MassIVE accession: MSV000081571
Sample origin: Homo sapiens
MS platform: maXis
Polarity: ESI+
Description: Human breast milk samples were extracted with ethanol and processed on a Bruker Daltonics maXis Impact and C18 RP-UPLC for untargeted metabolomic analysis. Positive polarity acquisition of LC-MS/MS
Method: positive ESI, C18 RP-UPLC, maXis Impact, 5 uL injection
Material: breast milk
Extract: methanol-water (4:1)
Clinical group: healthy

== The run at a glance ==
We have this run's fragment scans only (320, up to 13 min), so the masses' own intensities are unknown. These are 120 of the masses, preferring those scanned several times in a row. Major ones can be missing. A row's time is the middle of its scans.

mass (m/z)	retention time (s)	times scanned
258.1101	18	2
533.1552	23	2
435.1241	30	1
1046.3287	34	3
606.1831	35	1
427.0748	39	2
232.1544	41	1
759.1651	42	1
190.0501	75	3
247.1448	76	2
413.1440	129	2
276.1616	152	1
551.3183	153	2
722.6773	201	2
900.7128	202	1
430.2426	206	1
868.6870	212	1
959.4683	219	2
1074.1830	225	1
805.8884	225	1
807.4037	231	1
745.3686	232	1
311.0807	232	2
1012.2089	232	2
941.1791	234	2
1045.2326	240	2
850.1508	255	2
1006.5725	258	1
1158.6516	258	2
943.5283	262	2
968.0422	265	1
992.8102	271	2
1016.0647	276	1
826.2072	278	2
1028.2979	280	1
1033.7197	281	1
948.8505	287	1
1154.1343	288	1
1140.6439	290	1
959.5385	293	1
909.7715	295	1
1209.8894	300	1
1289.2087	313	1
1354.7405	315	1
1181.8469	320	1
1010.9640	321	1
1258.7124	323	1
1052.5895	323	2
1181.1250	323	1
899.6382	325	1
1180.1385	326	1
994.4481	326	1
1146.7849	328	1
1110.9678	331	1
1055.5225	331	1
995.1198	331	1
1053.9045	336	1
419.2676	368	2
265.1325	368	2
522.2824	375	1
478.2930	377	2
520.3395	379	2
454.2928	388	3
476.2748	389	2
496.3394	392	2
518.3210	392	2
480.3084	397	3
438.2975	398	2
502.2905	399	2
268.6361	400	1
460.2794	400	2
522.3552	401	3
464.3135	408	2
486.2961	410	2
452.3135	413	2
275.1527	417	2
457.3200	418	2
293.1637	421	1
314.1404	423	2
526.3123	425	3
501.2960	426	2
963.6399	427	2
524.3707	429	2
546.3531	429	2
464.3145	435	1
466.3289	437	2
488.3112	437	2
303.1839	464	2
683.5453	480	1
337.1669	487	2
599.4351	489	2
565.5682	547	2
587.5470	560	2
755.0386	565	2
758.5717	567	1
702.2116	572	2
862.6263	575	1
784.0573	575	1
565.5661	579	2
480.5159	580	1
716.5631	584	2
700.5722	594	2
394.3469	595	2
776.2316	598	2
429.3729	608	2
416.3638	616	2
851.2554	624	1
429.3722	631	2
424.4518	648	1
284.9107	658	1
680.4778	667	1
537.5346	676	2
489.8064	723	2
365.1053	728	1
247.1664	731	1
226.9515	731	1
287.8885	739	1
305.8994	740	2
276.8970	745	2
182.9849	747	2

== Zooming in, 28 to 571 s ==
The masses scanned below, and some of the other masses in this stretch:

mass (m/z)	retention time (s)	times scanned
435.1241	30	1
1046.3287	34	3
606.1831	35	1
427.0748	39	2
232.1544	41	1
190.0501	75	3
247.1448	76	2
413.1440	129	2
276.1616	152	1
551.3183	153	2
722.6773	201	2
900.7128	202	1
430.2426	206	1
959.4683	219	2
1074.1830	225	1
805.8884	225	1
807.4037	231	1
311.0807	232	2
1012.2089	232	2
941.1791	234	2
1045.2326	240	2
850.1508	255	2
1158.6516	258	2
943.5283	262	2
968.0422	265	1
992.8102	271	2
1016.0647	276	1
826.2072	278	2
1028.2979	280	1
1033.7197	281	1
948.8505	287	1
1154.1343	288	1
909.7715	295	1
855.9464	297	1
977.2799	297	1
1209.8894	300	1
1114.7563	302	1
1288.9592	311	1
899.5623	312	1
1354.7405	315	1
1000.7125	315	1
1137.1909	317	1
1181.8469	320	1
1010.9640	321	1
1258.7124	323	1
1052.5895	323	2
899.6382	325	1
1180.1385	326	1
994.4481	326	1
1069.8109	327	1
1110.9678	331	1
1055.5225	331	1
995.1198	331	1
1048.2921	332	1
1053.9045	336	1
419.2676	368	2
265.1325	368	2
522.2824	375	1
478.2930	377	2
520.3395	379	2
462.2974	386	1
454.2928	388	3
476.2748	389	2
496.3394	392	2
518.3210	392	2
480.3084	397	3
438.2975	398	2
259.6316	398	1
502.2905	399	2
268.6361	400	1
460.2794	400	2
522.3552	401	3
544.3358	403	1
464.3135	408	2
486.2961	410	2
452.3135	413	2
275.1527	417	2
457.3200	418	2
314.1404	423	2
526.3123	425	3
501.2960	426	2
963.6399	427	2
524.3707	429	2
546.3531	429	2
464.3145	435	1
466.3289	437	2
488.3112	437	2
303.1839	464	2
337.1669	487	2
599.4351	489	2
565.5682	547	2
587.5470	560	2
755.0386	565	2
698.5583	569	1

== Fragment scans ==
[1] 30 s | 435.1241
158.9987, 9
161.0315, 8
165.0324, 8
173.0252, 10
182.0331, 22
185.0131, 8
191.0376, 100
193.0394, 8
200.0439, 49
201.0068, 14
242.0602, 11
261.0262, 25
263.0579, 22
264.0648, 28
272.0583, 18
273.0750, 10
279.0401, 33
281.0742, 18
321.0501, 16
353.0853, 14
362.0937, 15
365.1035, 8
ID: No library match. No confident formula.

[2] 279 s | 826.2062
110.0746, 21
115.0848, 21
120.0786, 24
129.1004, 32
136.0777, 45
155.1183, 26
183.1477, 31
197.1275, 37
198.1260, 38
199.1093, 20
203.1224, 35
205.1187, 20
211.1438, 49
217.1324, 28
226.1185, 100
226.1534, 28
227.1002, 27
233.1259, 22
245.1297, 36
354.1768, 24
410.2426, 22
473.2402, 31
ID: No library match. No confident formula. Low-mass fragments fit 155.1183 C8H15N2O+.

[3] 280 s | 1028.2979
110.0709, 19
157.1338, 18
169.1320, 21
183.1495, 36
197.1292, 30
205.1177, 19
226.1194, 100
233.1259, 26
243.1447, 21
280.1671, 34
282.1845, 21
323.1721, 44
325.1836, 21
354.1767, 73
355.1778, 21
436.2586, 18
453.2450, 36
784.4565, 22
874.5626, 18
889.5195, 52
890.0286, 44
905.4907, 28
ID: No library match. No confident formula. Low-mass fragments fit 157.1338 C8H17N2O+, 110.0709 C5H8N3+. Possible markers: 110.0709 (histidine immonium).

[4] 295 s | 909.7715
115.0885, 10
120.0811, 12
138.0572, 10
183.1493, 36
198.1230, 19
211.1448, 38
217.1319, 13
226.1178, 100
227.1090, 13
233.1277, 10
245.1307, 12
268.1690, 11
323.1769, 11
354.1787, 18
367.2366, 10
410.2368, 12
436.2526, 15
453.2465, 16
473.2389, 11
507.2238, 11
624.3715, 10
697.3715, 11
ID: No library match. No confident formula. Low-mass fragments fit 120.0811 C8H10N+.

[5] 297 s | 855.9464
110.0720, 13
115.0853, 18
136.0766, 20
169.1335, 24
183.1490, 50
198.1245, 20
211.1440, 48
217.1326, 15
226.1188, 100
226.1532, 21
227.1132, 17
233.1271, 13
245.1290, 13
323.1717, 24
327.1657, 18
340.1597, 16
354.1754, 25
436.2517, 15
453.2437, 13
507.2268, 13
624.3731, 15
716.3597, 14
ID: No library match. No confident formula. Low-mass fragments fit 169.1335 C9H17N2O+.

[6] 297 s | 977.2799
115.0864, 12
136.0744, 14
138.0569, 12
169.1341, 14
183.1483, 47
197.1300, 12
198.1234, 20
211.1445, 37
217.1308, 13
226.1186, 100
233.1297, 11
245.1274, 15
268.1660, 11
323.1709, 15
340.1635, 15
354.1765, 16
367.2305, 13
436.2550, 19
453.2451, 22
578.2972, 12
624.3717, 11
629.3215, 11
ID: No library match. No confident formula. Low-mass fragments fit 169.1341 C9H17N2O+, 115.0864 C5H11N2O+.

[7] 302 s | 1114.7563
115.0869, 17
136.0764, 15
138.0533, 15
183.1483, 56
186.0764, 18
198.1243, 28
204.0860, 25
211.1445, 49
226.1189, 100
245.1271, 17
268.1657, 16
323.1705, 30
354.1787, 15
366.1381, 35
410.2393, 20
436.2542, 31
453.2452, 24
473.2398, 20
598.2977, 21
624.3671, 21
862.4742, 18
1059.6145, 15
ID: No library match. No confident formula. Low-mass fragments fit 115.0869 C5H11N2O+.

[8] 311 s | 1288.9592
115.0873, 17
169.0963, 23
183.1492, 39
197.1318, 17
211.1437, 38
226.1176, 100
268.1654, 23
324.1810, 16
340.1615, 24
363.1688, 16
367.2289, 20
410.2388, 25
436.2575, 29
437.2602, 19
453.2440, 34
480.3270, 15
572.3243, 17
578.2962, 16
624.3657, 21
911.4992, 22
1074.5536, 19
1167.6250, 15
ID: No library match. No confident formula. Low-mass fragments fit 115.0873 C5H11N2O+.

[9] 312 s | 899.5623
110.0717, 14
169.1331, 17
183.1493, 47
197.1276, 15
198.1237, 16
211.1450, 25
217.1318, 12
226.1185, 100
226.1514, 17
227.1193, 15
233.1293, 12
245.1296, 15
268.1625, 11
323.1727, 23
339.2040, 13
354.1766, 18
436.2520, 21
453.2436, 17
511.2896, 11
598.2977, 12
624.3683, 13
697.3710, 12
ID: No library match. No confident formula.

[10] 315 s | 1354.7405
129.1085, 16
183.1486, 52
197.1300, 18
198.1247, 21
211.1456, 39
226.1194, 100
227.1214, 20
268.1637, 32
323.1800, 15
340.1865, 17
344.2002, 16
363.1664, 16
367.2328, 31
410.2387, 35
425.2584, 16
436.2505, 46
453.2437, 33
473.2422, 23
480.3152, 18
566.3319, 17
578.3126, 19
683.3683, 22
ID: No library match. No confident formula.

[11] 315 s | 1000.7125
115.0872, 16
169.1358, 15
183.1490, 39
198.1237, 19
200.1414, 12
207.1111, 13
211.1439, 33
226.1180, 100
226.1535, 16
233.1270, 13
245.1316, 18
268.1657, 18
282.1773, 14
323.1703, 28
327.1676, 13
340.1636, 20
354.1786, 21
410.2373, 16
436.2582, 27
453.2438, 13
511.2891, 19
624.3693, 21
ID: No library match. No confident formula. Low-mass fragments fit 115.0872 C5H11N2O+.

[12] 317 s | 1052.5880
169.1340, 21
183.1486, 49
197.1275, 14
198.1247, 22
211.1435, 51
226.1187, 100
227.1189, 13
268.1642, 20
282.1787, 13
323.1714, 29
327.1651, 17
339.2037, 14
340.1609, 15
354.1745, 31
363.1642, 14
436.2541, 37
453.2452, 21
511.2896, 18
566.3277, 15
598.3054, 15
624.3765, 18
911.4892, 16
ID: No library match. No confident formula. Low-mass fragments fit 169.1340 C9H17N2O+.

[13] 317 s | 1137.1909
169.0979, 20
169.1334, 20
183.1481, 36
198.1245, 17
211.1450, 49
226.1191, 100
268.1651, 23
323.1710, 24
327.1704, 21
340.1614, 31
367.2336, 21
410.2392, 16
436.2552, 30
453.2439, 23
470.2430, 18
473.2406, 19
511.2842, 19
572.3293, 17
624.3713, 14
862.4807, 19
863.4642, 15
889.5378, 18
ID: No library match. No confident formula. Low-mass fragments fit 169.1334 C9H17N2O+.

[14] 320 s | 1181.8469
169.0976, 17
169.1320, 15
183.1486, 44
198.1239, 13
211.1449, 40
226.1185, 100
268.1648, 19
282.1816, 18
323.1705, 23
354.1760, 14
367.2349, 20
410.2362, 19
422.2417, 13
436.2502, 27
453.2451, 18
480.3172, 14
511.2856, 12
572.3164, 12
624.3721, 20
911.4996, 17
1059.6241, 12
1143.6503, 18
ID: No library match. No confident formula. Low-mass fragments fit 169.0976 C8H13N2O2+.

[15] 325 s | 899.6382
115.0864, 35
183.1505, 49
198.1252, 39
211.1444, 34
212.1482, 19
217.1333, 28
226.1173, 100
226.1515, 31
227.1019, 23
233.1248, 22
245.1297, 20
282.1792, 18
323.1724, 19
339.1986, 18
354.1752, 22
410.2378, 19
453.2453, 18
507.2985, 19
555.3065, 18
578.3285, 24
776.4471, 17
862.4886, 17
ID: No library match. No confident formula. Low-mass fragments fit 115.0864 C5H11N2O+.

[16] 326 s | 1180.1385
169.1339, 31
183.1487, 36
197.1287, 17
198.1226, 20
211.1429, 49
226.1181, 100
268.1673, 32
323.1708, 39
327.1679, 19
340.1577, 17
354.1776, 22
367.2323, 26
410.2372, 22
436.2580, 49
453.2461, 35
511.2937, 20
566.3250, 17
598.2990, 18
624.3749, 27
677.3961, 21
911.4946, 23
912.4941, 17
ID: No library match. No confident formula. Low-mass fragments fit 169.1339 C9H17N2O+.

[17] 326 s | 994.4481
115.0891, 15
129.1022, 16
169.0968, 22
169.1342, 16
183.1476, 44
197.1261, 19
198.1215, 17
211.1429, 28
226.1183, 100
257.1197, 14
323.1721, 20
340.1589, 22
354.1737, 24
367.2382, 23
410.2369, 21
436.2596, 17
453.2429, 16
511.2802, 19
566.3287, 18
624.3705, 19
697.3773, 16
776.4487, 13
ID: Best ion formula, uncertain: C43H68N11O12S2+.
Possible structures (probability): 0.07 Atosiban, CCOc1ccc(CC2NC(=O)CCSSCC(C(=O)N3CCCC3C(=O)NC(CCCN)C(=O)NCC(N)=O)NC(=O)C(CC(N)=O)NC(=O)C(C(C)O)NC(=O)C(C(C)CC)NC2=O)cc1 as [M+H]+ | 0.03 CCOc1ccc(CC2NC(=O)CCSSCC(C(=O)N3CCCC3C(=O)NC(CCCN)C(=O)NCC(N)=O)N3C(=O)CC(NC(=O)C(C(C)O)NC(=O)C(C(C)CC)NC2=O)C3=O)cc1 as [M+NH4]+ | 0.03 CCOc1ccc(CC2NC(=O)CCSSCC(C(=O)N3CCCC3C(=O)NC(CCCN)C(=O)NCC(N)=O)NC(=O)C(CC(N)=O)NC(=O)C(C(C)O)NC(=O)C(CC(C)C)NC2=O)cc1 as [M+H]+ | 0.87 not listed
Assigned peaks: 226.1183 = C10H16N3O3+ | 211.1429 = C9H17N5O+• | 169.1342 = C9H17N2O+ | 169.0968 = C8H13N2O2+ | 129.1022 = C6H13N2O+

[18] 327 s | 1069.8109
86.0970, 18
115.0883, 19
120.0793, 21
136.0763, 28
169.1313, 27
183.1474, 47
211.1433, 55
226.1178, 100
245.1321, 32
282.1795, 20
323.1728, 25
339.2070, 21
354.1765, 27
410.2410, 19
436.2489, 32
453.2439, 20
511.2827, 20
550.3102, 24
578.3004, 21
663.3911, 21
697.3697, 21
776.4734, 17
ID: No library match. No confident formula. Low-mass fragments fit 136.0763 C8H10NO+, 86.0970 C5H12N+. Possible markers: 136.0763 (tyrosine immonium), 86.0970 (leucine or isoleucine immonium).

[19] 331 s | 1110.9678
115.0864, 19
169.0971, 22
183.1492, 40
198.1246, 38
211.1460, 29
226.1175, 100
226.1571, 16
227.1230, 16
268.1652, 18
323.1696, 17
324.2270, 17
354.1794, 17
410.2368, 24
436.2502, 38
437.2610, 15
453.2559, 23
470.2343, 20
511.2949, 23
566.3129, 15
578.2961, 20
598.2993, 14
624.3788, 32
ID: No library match. No confident formula. Low-mass fragments fit 169.0971 C8H13N2O2+, 115.0864 C5H11N2O+.

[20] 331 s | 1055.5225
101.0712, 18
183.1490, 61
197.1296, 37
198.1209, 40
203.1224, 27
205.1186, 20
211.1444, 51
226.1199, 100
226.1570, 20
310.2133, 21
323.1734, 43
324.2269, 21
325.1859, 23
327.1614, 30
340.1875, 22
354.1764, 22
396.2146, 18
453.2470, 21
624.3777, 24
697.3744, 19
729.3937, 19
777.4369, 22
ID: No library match. No confident formula. Low-mass fragments fit 101.0712 C4H9N2O+.

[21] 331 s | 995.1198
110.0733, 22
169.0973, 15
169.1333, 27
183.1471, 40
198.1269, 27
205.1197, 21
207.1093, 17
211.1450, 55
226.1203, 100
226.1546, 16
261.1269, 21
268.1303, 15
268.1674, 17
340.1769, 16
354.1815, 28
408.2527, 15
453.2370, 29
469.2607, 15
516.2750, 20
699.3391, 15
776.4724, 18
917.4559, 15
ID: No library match. No confident formula. Low-mass fragments fit 169.1333 C9H17N2O+, 169.0973 C8H13N2O2+.

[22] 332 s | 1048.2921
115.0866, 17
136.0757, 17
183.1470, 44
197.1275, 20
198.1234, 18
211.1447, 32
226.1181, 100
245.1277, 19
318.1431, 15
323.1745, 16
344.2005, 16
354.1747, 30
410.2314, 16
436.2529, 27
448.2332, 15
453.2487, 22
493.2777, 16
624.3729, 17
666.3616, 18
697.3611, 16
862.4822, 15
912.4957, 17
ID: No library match. No confident formula. Low-mass fragments fit 136.0757 C8H10NO+, 115.0866 C5H11N2O+. Possible markers: 136.0757 (tyrosine immonium).

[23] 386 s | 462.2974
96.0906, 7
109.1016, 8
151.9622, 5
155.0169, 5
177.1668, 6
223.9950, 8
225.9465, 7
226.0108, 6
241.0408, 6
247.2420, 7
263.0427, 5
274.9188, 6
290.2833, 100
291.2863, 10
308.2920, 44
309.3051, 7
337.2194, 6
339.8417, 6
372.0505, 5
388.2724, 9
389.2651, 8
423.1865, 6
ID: A weak lead: LPE 18:1, C23H46NO7P, [M+H-H2O]+.
Assigned peaks: 290.2833 = C20H36N+ | 247.2420 = C18H31+ | 109.1016 = C8H13+

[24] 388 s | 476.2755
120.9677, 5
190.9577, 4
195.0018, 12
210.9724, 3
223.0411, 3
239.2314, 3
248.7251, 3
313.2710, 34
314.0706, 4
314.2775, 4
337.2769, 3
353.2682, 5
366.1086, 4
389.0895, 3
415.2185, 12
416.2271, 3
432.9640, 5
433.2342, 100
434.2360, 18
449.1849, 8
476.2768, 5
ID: A weak lead: LPE 16:0, C21H44NO7P, [M+Na]+. A better scan would help confirm this.
Assigned peaks: 476.2768 = C21H44NNaO7P+ (precursor) | 433.2342 = C19H39NaO7P+ (C2H5N lost) | 120.9677 = C2H2O4P+

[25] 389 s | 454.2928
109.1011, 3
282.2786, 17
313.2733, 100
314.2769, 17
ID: Comes out with scan 24, and the two masses fit one molecule, C21H44NO7P, as [M+Na]+ there and [M+H]+ here. lysophosphatidylethanolamine; LPE 16:0; C21H44NO7P; [M+H]+.
Assigned peaks: 313.2733 = C19H37O3+ | 282.2786 = C18H36NO+

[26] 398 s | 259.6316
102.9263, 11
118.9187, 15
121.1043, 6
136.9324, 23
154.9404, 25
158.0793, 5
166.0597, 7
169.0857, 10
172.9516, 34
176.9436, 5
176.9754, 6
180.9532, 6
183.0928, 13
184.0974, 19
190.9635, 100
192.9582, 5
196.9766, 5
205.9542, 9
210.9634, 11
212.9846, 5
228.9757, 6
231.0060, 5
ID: Reads as inorganic or metal-containing ion.

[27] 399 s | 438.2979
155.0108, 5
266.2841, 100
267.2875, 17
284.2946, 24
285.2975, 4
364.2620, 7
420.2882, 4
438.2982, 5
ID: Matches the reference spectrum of LPE O-16:1: C21H44NO6P, ion [M+H]+.
Assigned peaks: 438.2982 = C21H45NO6P+ (precursor) | 420.2882 = C21H43NO5P+ (H2O lost) | 364.2620 = C18H39NO4P+ (C3H6O2 lost) | 284.2946 = C18H38NO+ | 266.2841 = C18H36N+ | 155.0108 = C3H8O5P+

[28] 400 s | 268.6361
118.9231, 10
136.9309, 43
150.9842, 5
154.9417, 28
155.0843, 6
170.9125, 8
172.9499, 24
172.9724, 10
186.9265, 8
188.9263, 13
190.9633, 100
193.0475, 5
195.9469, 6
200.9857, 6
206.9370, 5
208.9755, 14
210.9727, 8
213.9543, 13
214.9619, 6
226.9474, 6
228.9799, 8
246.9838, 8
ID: Reads as inorganic or metal-containing ion.

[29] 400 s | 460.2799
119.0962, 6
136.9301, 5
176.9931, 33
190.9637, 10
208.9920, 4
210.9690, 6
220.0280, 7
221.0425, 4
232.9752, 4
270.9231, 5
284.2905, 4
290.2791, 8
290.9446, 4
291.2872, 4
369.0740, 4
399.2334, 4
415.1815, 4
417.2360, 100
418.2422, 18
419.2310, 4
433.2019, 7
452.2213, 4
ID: Appears at about the same time as scan 27, and together they fit one molecule, C21H44NO6P, as [M+H]+ there and [M+Na]+ here. A weak lead: LPE O-16:1, C21H44NO6P, [M+Na]+.
Assigned peaks: 417.2360 = C19H39NaO6P+ (C2H5N lost) | 176.9931 = C3H7NaO5P+

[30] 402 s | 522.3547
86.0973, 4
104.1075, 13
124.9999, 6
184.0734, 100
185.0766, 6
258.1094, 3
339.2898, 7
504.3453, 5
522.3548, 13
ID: Fragments are those of a lysophosphatidylcholine. Mass fits LPC 18:1, C26H52NO7P, as [M+H]+.
Assigned peaks: 522.3548 = C26H53NO7P+ (precursor) | 504.3453 = C26H51NO6P+ (H2O lost) | 339.2898 = C21H39O3+ | 184.0734 = C5H15NO4P+ | 124.9999 = C2H6O4P+ | 104.1075 = C5H14NO+

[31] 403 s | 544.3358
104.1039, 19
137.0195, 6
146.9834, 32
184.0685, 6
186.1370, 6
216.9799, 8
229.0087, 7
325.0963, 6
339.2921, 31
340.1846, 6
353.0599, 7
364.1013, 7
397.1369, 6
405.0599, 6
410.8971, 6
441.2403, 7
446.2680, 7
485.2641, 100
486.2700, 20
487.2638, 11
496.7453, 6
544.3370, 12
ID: Appears at about the same time as scan 30, and the two masses fit one molecule, C26H52NO7P, as [M+H]+ there and [M+Na]+ here. That would make the ion C26H52NNaO7P+.
Assigned peaks: 544.3370 = C26H52NNaO7P+ (precursor) | 485.2641 = C23H43NaO7P+ (C3H9N lost) | 446.2680 = C22H41NO6P+ | 339.2921 = C24H37N+• | 146.9834 = C4H4O4P+

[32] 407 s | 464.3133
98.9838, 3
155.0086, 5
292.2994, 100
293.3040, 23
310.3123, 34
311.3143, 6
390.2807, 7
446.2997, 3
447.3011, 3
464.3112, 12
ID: LPE O-18:2, C23H46NO6P, [M+H]+ (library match). The chain is known only by its carbons and double bonds.
Assigned peaks: 464.3112 = C23H47NO6P+ (precursor) | 292.2994 = C20H38N+

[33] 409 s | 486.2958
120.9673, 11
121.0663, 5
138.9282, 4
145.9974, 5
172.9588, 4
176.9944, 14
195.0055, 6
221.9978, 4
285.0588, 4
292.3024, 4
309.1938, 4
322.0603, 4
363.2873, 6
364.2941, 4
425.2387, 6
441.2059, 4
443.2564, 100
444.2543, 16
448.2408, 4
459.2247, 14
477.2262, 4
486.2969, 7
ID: Appears at about the same time as scan 32, and together they fit one molecule, C23H46NO6P, as [M+H]+ there and [M+Na]+ here. The ion is then C23H46NNaO6P+.

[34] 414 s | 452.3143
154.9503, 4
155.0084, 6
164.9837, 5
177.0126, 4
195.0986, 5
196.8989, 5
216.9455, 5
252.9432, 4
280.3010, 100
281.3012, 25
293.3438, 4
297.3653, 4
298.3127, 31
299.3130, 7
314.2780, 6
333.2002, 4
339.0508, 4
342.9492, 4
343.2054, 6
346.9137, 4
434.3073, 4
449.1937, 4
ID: Best ion formula, uncertain: C22H47NO6P+. A better scan would help confirm this.
Assigned peaks: 280.3010 = C19H38N+

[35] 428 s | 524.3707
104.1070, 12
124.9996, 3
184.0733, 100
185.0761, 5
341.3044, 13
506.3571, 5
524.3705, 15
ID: LPC 18:0, C26H54NO7P, [M+H]+; lysophosphatidylcholine by its class-specific fragments. The spectrum gives chain length, not branching or attachment site.
Assigned peaks: 524.3705 = C26H55NO7P+ (precursor) | 341.3044 = C21H41O3+ | 184.0733 = C5H15NO4P+ | 104.1070 = C5H14NO+

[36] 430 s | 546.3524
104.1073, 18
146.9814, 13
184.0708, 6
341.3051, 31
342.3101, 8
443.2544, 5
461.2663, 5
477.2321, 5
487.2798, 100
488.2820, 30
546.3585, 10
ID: Comes out with scan 35, and the two masses fit one molecule, C26H54NO7P, as [M+H]+ there and [M+Na]+ here. A weak lead: LPC 18:0, C26H54NO7P, [M+Na]+.
Assigned peaks: 546.3585 = C26H54NNaO7P+ (precursor) | 487.2798 = C23H45NaO7P+ (C3H9N lost) | 443.2544 = C21H41NaO6P+ | 341.3051 = C21H41O3+ | 146.9814 = C2H5NaO4P+ | 104.1073 = C5H14NO+

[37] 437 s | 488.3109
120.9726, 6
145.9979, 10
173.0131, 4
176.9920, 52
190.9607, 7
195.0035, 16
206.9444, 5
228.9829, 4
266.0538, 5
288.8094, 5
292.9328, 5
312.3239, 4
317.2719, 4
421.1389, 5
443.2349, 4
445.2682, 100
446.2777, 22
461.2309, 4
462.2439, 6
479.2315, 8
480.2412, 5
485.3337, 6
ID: A weak lead: LPE O-18:1, C23H48NO6P, [M+Na]+.
Assigned peaks: 445.2682 = C21H43NaO6P+ (C2H5N lost) | 195.0035 = C3H9NaO6P+ | 176.9920 = C3H7NaO5P+ | 145.9979 = C2H6NNaO3P+

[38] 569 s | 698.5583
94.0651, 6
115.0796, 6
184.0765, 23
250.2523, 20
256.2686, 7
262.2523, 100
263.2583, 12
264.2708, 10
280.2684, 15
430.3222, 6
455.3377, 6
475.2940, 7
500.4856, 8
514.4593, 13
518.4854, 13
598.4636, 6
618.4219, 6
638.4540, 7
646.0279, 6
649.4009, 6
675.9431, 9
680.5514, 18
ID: Ion C40H76NO8+, likely [M+H]+ of C40H75NO8; structure open. Class: Sphingolipids.
Assigned peaks: 518.4854 = C38H62+• | 455.3377 = C26H47O6+ | 262.2523 = C18H32N+ | 250.2523 = C17H32N+ | 184.0765 = C12H10NO+ | 94.0651 = C6H8N+

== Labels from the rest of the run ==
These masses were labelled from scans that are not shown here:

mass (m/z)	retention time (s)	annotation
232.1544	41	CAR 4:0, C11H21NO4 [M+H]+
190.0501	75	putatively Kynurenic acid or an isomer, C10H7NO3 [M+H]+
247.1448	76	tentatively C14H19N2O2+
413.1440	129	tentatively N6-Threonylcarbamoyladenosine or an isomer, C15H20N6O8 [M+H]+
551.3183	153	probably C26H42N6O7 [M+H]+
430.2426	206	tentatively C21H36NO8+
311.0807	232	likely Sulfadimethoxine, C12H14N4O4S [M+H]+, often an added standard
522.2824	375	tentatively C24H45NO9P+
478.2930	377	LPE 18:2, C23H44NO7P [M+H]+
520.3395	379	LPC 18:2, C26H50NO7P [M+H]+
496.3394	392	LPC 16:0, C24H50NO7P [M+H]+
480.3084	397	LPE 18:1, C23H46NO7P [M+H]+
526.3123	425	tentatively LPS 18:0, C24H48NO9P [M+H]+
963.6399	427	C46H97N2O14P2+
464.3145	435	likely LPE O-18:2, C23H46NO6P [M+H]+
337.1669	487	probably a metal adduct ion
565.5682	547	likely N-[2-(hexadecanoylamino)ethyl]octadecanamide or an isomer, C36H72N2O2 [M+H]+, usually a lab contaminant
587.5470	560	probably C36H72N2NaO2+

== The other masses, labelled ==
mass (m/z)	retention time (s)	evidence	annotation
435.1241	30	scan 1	no label
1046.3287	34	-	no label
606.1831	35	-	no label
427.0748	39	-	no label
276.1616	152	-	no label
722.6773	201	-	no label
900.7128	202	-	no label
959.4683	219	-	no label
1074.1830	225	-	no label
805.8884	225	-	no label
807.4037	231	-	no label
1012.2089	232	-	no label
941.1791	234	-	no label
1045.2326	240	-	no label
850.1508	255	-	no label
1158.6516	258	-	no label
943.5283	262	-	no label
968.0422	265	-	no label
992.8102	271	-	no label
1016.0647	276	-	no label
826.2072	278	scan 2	no label
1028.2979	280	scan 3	no label
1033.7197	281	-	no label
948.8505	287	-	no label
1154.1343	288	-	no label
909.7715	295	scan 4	no label
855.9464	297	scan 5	no label
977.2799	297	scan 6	no label
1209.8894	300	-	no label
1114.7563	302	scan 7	no label
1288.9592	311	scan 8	no label
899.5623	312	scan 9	no label
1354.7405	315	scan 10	no label
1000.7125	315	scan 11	no label
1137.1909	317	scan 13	no label
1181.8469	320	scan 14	no label
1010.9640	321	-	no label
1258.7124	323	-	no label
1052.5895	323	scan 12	no label
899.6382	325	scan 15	no label
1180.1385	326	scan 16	no label
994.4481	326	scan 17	tentatively C43H68N11O12S2+
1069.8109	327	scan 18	no label
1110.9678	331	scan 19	no label
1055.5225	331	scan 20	no label
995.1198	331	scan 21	no label
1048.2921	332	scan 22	no label
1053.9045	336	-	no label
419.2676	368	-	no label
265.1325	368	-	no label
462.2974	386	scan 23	tentatively LPE 18:1, C23H46NO7P [M+H-H2O]+
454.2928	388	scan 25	LPE 16:0, C21H44NO7P [M+H]+
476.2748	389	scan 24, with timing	probably [M+Na]+ of the molecule that gives 454.2928 (LPE 16:0)
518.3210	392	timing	probably [M+Na]+ of the molecule that gives 496.3394 (LPC 16:0)
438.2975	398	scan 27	putatively LPE O-16:1, C21H44NO6P [M+H]+
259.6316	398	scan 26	probably an inorganic or metal-containing ion
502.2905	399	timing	probably [M+Na]+ of the molecule that gives 480.3084 (LPE 18:1)
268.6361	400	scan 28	probably an inorganic or metal-containing ion
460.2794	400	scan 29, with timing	probably [M+Na]+ of the molecule that gives 438.2975 (putatively LPE O-16:1)
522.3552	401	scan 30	LPC 18:1, C26H52NO7P [M+H]+
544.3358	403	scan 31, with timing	probably [M+Na]+ of the molecule that gives 522.3552 (LPC 18:1)
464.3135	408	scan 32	putatively LPE O-18:2, C23H46NO6P [M+H]+
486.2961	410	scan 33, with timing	probably [M+Na]+ of the molecule that gives 464.3135 (putatively LPE O-18:2)
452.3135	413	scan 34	tentatively C22H47NO6P+
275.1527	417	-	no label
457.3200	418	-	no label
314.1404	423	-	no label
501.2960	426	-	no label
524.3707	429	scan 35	LPC 18:0, C26H54NO7P [M+H]+
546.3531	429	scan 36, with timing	probably [M+Na]+ of the molecule that gives 524.3707 (LPC 18:0)
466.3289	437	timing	probably [M+H]+ of the molecule that gives 488.3112 (tentatively LPE O-18:1)
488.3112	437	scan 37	tentatively LPE O-18:1, C23H48NO6P [M+Na]+
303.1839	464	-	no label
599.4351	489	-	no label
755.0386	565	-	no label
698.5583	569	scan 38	probably C40H75NO8 [M+H]+

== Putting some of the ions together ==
- At 388 s, 2 masses probably come from one molecule, LPE 16:0 (C21H44NO7P): 454.2928 [M+H]+ and 476.2748 [M+Na]+.
- At 392 s, 2 masses probably come from one molecule, LPC 16:0 (C24H50NO7P): 496.3394 [M+H]+ and 518.3210 [M+Na]+.
- At 397 s, 2 masses probably come from one molecule, LPE 18:1 (C23H46NO7P): 480.3084 [M+H]+ and 502.2905 [M+Na]+.
- At 398 s, 2 masses probably come from one molecule, putatively LPE O-16:1 (C21H44NO6P): 438.2975 [M+H]+ and 460.2794 [M+Na]+.
- At 401 s, 2 masses probably come from one molecule, LPC 18:1 (C26H52NO7P): 522.3552 [M+H]+ and 544.3358 [M+Na]+.
- At 408 s, 2 masses probably come from one molecule, putatively LPE O-18:2 (C23H46NO6P): 464.3135 [M+H]+ and 486.2961 [M+Na]+.
- At 429 s, 2 masses probably come from one molecule, LPC 18:0 (C26H54NO7P): 524.3707 [M+H]+ and 546.3531 [M+Na]+.
- At 437 s, 2 masses probably come from one molecule, tentatively LPE O-18:1 (C23H48NO6P): 488.3112 [M+Na]+ and 466.3289 [M+H]+.